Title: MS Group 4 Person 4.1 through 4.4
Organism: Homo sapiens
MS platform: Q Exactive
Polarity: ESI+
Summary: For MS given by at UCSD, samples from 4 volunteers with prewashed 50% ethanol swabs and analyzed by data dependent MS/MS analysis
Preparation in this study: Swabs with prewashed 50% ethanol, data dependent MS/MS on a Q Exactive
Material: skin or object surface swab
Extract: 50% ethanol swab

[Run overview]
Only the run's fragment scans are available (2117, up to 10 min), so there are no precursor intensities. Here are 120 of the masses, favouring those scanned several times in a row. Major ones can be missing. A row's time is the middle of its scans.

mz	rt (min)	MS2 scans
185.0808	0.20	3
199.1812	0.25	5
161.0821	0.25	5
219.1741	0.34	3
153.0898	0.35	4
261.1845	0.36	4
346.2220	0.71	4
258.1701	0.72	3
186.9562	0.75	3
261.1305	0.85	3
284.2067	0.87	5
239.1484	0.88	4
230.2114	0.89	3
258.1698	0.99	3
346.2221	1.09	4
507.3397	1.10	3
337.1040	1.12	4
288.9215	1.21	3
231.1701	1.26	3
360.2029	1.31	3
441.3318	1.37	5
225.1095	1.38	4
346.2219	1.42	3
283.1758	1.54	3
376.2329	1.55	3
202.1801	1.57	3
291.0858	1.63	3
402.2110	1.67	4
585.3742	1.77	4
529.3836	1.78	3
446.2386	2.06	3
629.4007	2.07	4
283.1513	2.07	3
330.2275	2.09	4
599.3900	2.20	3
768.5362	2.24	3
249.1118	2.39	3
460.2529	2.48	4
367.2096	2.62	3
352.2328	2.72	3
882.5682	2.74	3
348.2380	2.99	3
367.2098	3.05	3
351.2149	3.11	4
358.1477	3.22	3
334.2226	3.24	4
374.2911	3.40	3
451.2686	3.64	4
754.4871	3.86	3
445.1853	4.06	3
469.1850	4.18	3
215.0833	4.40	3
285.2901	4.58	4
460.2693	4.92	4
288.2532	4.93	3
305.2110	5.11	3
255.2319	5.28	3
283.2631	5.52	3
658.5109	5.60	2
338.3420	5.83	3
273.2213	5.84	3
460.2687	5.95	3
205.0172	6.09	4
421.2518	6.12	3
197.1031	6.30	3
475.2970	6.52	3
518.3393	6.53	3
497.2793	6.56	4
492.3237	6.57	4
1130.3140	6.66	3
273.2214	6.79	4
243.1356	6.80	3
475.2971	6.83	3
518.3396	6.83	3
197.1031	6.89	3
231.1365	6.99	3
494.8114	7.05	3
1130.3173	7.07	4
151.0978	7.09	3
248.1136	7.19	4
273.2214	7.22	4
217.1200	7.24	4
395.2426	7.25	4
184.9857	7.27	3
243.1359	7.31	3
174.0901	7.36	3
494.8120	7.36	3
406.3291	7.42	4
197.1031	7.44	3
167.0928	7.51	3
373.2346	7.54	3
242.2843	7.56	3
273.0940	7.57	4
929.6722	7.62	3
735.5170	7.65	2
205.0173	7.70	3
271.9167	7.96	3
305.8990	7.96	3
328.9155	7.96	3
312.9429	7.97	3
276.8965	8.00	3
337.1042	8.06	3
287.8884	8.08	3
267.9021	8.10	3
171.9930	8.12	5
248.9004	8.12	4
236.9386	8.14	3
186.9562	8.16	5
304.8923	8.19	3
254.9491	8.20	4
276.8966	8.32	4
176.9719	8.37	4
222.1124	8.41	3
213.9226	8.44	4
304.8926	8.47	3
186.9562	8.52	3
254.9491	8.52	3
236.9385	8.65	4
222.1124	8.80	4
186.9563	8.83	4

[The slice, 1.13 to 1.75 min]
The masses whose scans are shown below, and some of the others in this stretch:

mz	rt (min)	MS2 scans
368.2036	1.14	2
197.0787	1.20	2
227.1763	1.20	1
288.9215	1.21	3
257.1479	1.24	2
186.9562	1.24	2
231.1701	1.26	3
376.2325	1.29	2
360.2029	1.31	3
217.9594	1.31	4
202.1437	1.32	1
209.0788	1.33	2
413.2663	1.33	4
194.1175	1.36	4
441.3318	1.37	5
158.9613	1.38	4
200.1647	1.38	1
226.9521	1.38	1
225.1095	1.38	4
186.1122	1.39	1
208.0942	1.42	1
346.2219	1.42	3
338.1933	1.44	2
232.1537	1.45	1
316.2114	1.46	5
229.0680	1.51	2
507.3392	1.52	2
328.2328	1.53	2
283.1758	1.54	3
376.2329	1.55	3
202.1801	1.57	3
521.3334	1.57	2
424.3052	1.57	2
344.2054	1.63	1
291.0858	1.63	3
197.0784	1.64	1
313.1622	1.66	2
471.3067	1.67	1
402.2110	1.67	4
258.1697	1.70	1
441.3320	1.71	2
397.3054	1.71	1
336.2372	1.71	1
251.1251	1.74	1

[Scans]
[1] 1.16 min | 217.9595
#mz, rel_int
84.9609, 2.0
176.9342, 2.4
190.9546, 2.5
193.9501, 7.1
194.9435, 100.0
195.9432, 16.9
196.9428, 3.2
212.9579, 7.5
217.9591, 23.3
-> Reads as inorganic or metal-containing ion.

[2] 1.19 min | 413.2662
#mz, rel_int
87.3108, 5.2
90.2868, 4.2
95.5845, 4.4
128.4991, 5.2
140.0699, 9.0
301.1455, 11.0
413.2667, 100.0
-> Ion formula probably C24H38NaO4+. A better scan would help confirm this.

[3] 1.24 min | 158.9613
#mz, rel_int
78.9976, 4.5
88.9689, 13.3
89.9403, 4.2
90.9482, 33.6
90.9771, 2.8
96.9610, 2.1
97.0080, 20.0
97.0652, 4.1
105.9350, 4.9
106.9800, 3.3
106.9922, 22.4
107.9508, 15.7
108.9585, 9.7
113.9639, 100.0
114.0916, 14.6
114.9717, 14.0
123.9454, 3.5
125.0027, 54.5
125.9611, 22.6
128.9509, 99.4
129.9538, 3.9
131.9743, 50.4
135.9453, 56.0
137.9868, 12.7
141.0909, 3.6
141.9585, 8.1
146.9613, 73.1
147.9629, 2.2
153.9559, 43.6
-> Reads as inorganic or metal-containing ion.

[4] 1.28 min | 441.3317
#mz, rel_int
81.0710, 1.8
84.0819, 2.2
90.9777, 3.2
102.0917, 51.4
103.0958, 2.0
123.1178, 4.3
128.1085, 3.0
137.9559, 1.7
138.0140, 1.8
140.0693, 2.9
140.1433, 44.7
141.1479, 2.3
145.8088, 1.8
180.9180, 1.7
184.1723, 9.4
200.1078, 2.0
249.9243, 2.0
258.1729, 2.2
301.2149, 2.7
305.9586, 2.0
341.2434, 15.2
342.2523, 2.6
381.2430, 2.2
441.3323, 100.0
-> C24H45N2O5+; most likely C24H44N2O5 as [M+H]+. No structure assigned. Likely class: Piperidines.
Fragment ions: 84.0819 = C5H10N+; 102.0917 = C5H12NO+; 123.1178 = C9H15+; 140.1433 = C9H18N+; 341.2434 = C18H33N2O4+ (C6H12O lost); 441.3323 = C24H45N2O5+ precursor
Candidates for C24H44N2O5 [M+H]+, with the chance of each: CC1(C)CC(OC(=O)CCC(=O)OC2CC(C)(C)N(CCO)C(C)(C)C2)CC(C)(C)N1 (in silico), p=0.12; something else, p=0.88

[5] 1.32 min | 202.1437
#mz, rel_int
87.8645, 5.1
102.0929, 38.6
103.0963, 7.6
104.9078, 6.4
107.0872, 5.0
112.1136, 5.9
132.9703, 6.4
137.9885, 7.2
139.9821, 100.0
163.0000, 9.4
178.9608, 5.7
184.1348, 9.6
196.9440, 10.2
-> Ion formula probably C10H20NO3+. Another ion of the same compound would help confirm this. Much of the strong signal is not assigned to this ion.

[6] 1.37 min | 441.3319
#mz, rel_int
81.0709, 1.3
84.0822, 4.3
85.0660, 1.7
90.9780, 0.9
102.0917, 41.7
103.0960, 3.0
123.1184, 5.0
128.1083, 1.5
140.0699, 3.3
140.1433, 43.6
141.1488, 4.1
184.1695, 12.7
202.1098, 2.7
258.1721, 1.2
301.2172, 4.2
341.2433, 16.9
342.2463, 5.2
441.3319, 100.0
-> C24H45N2O5+; most likely C24H44N2O5 as [M+H]+. No structure assigned. Likely class: Piperidines.
Fragment ions: 102.0917 = C5H12NO+; 140.1433 = C9H18N+; 184.1695 = C11H22NO+; 341.2433 = C18H33N2O4+ (C6H12O lost); 441.3319 = C24H45N2O5+ precursor
Candidates for C24H44N2O5 [M+H]+, with the chance of each: CC1(C)CC(OC(=O)CCC(=O)OC2CC(C)(C)N(CCO)C(C)(C)C2)CC(C)(C)N1 (in silico), p=0.12; something else, p=0.88

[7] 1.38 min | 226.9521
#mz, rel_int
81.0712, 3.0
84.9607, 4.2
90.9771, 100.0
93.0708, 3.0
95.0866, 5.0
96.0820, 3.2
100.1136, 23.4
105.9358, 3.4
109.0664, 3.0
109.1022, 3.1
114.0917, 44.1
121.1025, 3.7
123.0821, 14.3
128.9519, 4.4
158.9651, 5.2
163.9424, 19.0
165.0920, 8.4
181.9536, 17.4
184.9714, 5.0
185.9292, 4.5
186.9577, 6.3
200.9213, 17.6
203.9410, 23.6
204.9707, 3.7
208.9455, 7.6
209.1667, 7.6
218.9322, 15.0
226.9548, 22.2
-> Reads as salt cluster ion.

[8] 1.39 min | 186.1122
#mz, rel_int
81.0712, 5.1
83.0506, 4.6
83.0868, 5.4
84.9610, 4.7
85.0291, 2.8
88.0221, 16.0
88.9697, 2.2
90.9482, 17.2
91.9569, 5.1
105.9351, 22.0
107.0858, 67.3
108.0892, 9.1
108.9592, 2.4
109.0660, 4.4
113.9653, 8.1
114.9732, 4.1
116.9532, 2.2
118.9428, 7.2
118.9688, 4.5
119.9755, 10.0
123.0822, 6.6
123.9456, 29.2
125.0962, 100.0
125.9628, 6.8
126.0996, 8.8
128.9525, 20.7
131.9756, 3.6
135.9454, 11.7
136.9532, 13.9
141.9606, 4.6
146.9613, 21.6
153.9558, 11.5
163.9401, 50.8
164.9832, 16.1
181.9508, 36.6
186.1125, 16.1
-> Ion formula probably C9H16NO3+. Much of the strong signal is not assigned to this ion.

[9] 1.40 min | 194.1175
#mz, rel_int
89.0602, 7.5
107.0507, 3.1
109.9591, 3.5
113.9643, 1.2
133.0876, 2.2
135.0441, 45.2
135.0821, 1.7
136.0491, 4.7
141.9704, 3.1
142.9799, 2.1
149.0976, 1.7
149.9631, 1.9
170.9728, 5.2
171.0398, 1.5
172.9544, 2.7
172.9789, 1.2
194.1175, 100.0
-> The ion is C11H16NO2+.
Fragment ions: 135.0441 = C8H7O2+ (C3H9N lost); 194.1175 = C11H16NO2+ precursor

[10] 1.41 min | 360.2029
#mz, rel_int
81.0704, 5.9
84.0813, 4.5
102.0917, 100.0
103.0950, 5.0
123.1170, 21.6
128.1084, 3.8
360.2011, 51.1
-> C17H30NO7+; most likely C17H29NO7 as [M+H]+. No structure assigned.
Fragment ions: 81.0704 = C6H9+; 84.0813 = C5H10N+; 102.0917 = C5H12NO+; 123.1170 = C9H15+; 360.2011 = C17H30NO7+ precursor
Candidates for C17H29NO7 [M+H]+, with the chance of each: CC1(C)CC(OC(=O)CC(CC(=O)O)C(=O)O)CC(C)(C)N1CCO (in silico), p=0.13; something else, p=0.87

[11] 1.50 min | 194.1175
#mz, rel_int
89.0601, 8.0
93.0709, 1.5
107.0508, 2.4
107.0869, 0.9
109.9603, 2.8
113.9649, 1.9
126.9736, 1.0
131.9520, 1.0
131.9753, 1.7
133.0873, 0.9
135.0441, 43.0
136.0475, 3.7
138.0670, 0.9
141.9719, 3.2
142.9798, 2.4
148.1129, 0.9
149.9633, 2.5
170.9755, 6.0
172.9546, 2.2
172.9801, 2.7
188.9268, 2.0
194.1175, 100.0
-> The ion is C11H16NO2+.
Fragment ions: 135.0441 = C8H7O2+ (C3H9N lost); 194.1175 = C11H16NO2+ precursor

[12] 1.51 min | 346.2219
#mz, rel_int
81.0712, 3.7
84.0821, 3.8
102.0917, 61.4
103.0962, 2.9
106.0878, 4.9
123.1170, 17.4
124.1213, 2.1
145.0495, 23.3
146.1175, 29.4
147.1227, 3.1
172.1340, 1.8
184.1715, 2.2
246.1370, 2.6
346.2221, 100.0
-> C17H32NO6+; most likely C17H31NO6 as [M+H]+. No structure assigned.
Fragment ions: 102.0917 = C5H12NO+; 123.1170 = C9H15+; 145.0495 = C6H9O4+; 146.1175 = C7H16NO2+; 346.2221 = C17H32NO6+ precursor
Candidates for C17H31NO6 [M+H]+, with the chance of each: CC1(C)CC(O)CC(C)(C)N1CCOCCOC(=O)CCC(=O)O (in silico), p=0.15; something else, p=0.85

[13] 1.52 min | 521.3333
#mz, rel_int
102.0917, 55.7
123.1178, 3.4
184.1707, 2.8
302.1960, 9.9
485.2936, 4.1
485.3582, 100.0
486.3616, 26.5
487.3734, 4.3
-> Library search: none. Formula: undetermined. Neutral losses: HCl to 485.3582. By mass alone: 102.0917 C5H12NO+.

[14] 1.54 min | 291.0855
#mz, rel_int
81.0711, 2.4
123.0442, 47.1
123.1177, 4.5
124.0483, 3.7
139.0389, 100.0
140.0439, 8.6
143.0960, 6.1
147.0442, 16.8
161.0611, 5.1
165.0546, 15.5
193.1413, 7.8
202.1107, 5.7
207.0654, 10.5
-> Level 2: epicatechin | C15H14O6 | [M+H]+ | Oc1cc(O)c2c(c1)OC(c1ccc(O)c(O)c1)C(O)C2 The spectrum does not separate it from 3`,4,4`,5,7-Pentahydroxyflavan (Oc1cc(O)c2c(c1)OC(c1ccc(O)c(O)c1)CC2O). Belongs to Phenylpropanoids and polyketides / Flavonoids.
Fragment ions: 123.0442 = C7H7O2+ (C8H8O4 lost); 139.0389 = C7H7O3+ (C8H8O3 lost); 147.0442 = C9H7O2+ (C6H8O4 lost); 165.0546 = C9H9O3+ (C6H6O3 lost); 207.0654 = C11H11O4+ (C4H4O2 lost)

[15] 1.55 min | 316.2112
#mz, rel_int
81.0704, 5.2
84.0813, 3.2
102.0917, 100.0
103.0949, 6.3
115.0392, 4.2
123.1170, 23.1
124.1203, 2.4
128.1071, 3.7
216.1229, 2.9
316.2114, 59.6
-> C16H30NO5+; most likely C16H29NO5 as [M+H]+. No structure assigned. Likely class: Fatty Acyls.
Fragment ions: 81.0704 = C6H9+; 102.0917 = C5H12NO+; 115.0392 = C5H7O3+; 123.1170 = C9H15+ (C7H15NO5 lost); 316.2114 = C16H30NO5+ precursor
Candidates for C16H29NO5 [M+H]+, with the chance of each: COC(=O)CCC(=O)OCCN1C(C)(C)CC(O)CC1(C)C, p=0.11; CC1(C)CC(OC(=O)CCCC(=O)O)CC(C)(C)N1CCO (in silico), p=0.03; COC(=O)CCC(=O)OC1CC(C)(C)N(CCO)C(C)(C)C1 (in silico), p=0.03; something else, p=0.83

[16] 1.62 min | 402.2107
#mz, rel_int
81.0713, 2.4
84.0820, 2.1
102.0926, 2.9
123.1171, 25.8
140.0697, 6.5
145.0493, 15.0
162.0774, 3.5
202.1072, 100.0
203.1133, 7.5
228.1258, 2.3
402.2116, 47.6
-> C19H32NO8+; most likely C19H31NO8 as [M+H]+. No structure assigned. Likely class: Carboxylic acids and derivatives.
Fragment ions: 123.1171 = C9H15+; 145.0493 = C6H9O4+; 202.1072 = C9H16NO4+; 402.2116 = C19H32NO8+ precursor
Candidates for C19H31NO8 [M+H]+, with the chance of each: CC1(C)CC(OC(=O)CCC(=O)O)CC(C)(C)N1CCOC(=O)CCC(=O)O (in silico), p=0.22; something else, p=0.78

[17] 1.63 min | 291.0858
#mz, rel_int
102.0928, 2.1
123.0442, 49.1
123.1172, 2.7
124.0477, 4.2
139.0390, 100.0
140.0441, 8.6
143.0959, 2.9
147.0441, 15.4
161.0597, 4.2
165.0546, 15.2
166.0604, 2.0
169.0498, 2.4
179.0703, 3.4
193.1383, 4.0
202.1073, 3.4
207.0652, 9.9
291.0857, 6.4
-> [M+H]+, C15H14O6, Oc1cc(O)c2c(c1)OC(c1ccc(O)c(O)c1)C(O)C2, epicatechin [level 2] Could also be 3`,4,4`,5,7-Pentahydroxyflavan (Oc1cc(O)c2c(c1)OC(c1ccc(O)c(O)c1)CC2O). (Flavonoids).
Fragment ions: 123.0442 = C7H7O2+ (C8H8O4 lost); 139.0390 = C7H7O3+ (C8H8O3 lost); 147.0441 = C9H7O2+ (C6H8O4 lost); 161.0597 = C10H9O2+ (C5H6O4 lost); 165.0546 = C9H9O3+ (C6H6O3 lost); 169.0498 = C8H9O4+ (C7H6O2 lost); 179.0703 = C10H11O3+ (C5H4O3 lost); 207.0652 = C11H11O4+ (C4H4O2 lost); 291.0857 = C15H15O6+ precursor

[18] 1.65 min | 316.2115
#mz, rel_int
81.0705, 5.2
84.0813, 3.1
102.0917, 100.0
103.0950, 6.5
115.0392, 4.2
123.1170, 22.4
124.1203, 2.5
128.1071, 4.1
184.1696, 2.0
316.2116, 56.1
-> C16H30NO5+; most likely C16H29NO5 as [M+H]+. No structure assigned. Likely class: Fatty Acyls.
Fragment ions: 81.0705 = C6H9+; 102.0917 = C5H12NO+; 115.0392 = C5H7O3+; 123.1170 = C9H15+ (C7H15NO5 lost); 128.1071 = C7H14NO+ (C9H16O4 lost); 316.2116 = C16H30NO5+ precursor
Candidates for C16H29NO5 [M+H]+, with the chance of each: COC(=O)CCC(=O)OCCN1C(C)(C)CC(O)CC1(C)C, p=0.11; CC1(C)CC(OC(=O)CCCC(=O)O)CC(C)(C)N1CCO (in silico), p=0.03; COC(=O)CCC(=O)OC1CC(C)(C)N(CCO)C(C)(C)C1 (in silico), p=0.03; something else, p=0.83

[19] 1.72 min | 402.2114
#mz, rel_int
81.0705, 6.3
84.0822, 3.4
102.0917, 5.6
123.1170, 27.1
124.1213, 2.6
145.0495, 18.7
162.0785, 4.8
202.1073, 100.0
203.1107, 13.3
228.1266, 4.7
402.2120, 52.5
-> C19H32NO8+; most likely C19H31NO8 as [M+H]+. No structure assigned. Likely class: Carboxylic acids and derivatives.
Fragment ions: 81.0705 = C6H9+; 102.0917 = C5H12NO+; 123.1170 = C9H15+; 145.0495 = C6H9O4+; 202.1073 = C9H16NO4+; 402.2120 = C19H32NO8+ precursor
Candidates for C19H31NO8 [M+H]+, with the chance of each: CC1(C)CC(OC(=O)CCC(=O)O)CC(C)(C)N1CCOC(=O)CCC(=O)O (in silico), p=0.22; something else, p=0.78

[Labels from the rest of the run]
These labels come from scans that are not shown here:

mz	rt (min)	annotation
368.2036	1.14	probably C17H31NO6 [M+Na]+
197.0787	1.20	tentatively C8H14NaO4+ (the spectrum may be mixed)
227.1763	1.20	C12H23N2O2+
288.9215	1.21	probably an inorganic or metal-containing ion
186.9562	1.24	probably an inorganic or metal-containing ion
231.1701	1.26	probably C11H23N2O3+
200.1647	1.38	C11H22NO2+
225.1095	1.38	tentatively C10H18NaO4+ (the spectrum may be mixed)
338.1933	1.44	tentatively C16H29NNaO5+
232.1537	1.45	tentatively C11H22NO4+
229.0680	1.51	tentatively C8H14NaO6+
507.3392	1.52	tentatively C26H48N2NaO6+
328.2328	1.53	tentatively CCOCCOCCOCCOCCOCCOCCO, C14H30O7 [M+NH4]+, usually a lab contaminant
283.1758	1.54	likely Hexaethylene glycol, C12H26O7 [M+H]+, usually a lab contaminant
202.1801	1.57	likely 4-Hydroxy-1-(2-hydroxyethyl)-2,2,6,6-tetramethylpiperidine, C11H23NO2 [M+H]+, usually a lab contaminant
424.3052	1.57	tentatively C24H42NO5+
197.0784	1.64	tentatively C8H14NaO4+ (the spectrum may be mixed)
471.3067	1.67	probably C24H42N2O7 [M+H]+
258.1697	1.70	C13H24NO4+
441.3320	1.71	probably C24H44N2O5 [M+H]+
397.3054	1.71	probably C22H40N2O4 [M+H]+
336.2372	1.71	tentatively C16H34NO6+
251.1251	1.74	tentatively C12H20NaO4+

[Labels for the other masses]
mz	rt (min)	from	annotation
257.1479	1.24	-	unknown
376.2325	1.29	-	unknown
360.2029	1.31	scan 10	probably C17H29NO7 [M+H]+
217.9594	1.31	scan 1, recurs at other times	probably an inorganic or metal-containing ion (perhaps background, or a peak's tail)
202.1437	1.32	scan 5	tentatively C10H20NO3+ (the spectrum may be mixed)
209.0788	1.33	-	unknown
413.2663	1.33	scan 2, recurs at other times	tentatively C24H38NaO4+ (perhaps background, or a peak's tail)
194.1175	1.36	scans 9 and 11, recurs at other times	C11H16NO2+ (perhaps background, or a peak's tail)
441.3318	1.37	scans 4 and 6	probably C24H44N2O5 [M+H]+
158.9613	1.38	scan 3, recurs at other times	probably an inorganic or metal-containing ion (perhaps background, or a peak's tail)
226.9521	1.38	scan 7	probably a salt cluster ion
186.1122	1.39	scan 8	tentatively C9H16NO3+ (the spectrum may be mixed)
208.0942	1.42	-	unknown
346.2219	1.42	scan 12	probably C17H31NO6 [M+H]+
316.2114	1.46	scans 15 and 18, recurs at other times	probably C16H29NO5 [M+H]+ (perhaps background, or a peak's tail)
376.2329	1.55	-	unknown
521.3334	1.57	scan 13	unknown
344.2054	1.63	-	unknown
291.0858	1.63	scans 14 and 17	putatively epicatechin or an isomer, C15H14O6 [M+H]+
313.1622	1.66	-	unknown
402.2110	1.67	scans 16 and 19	probably C19H31NO8 [M+H]+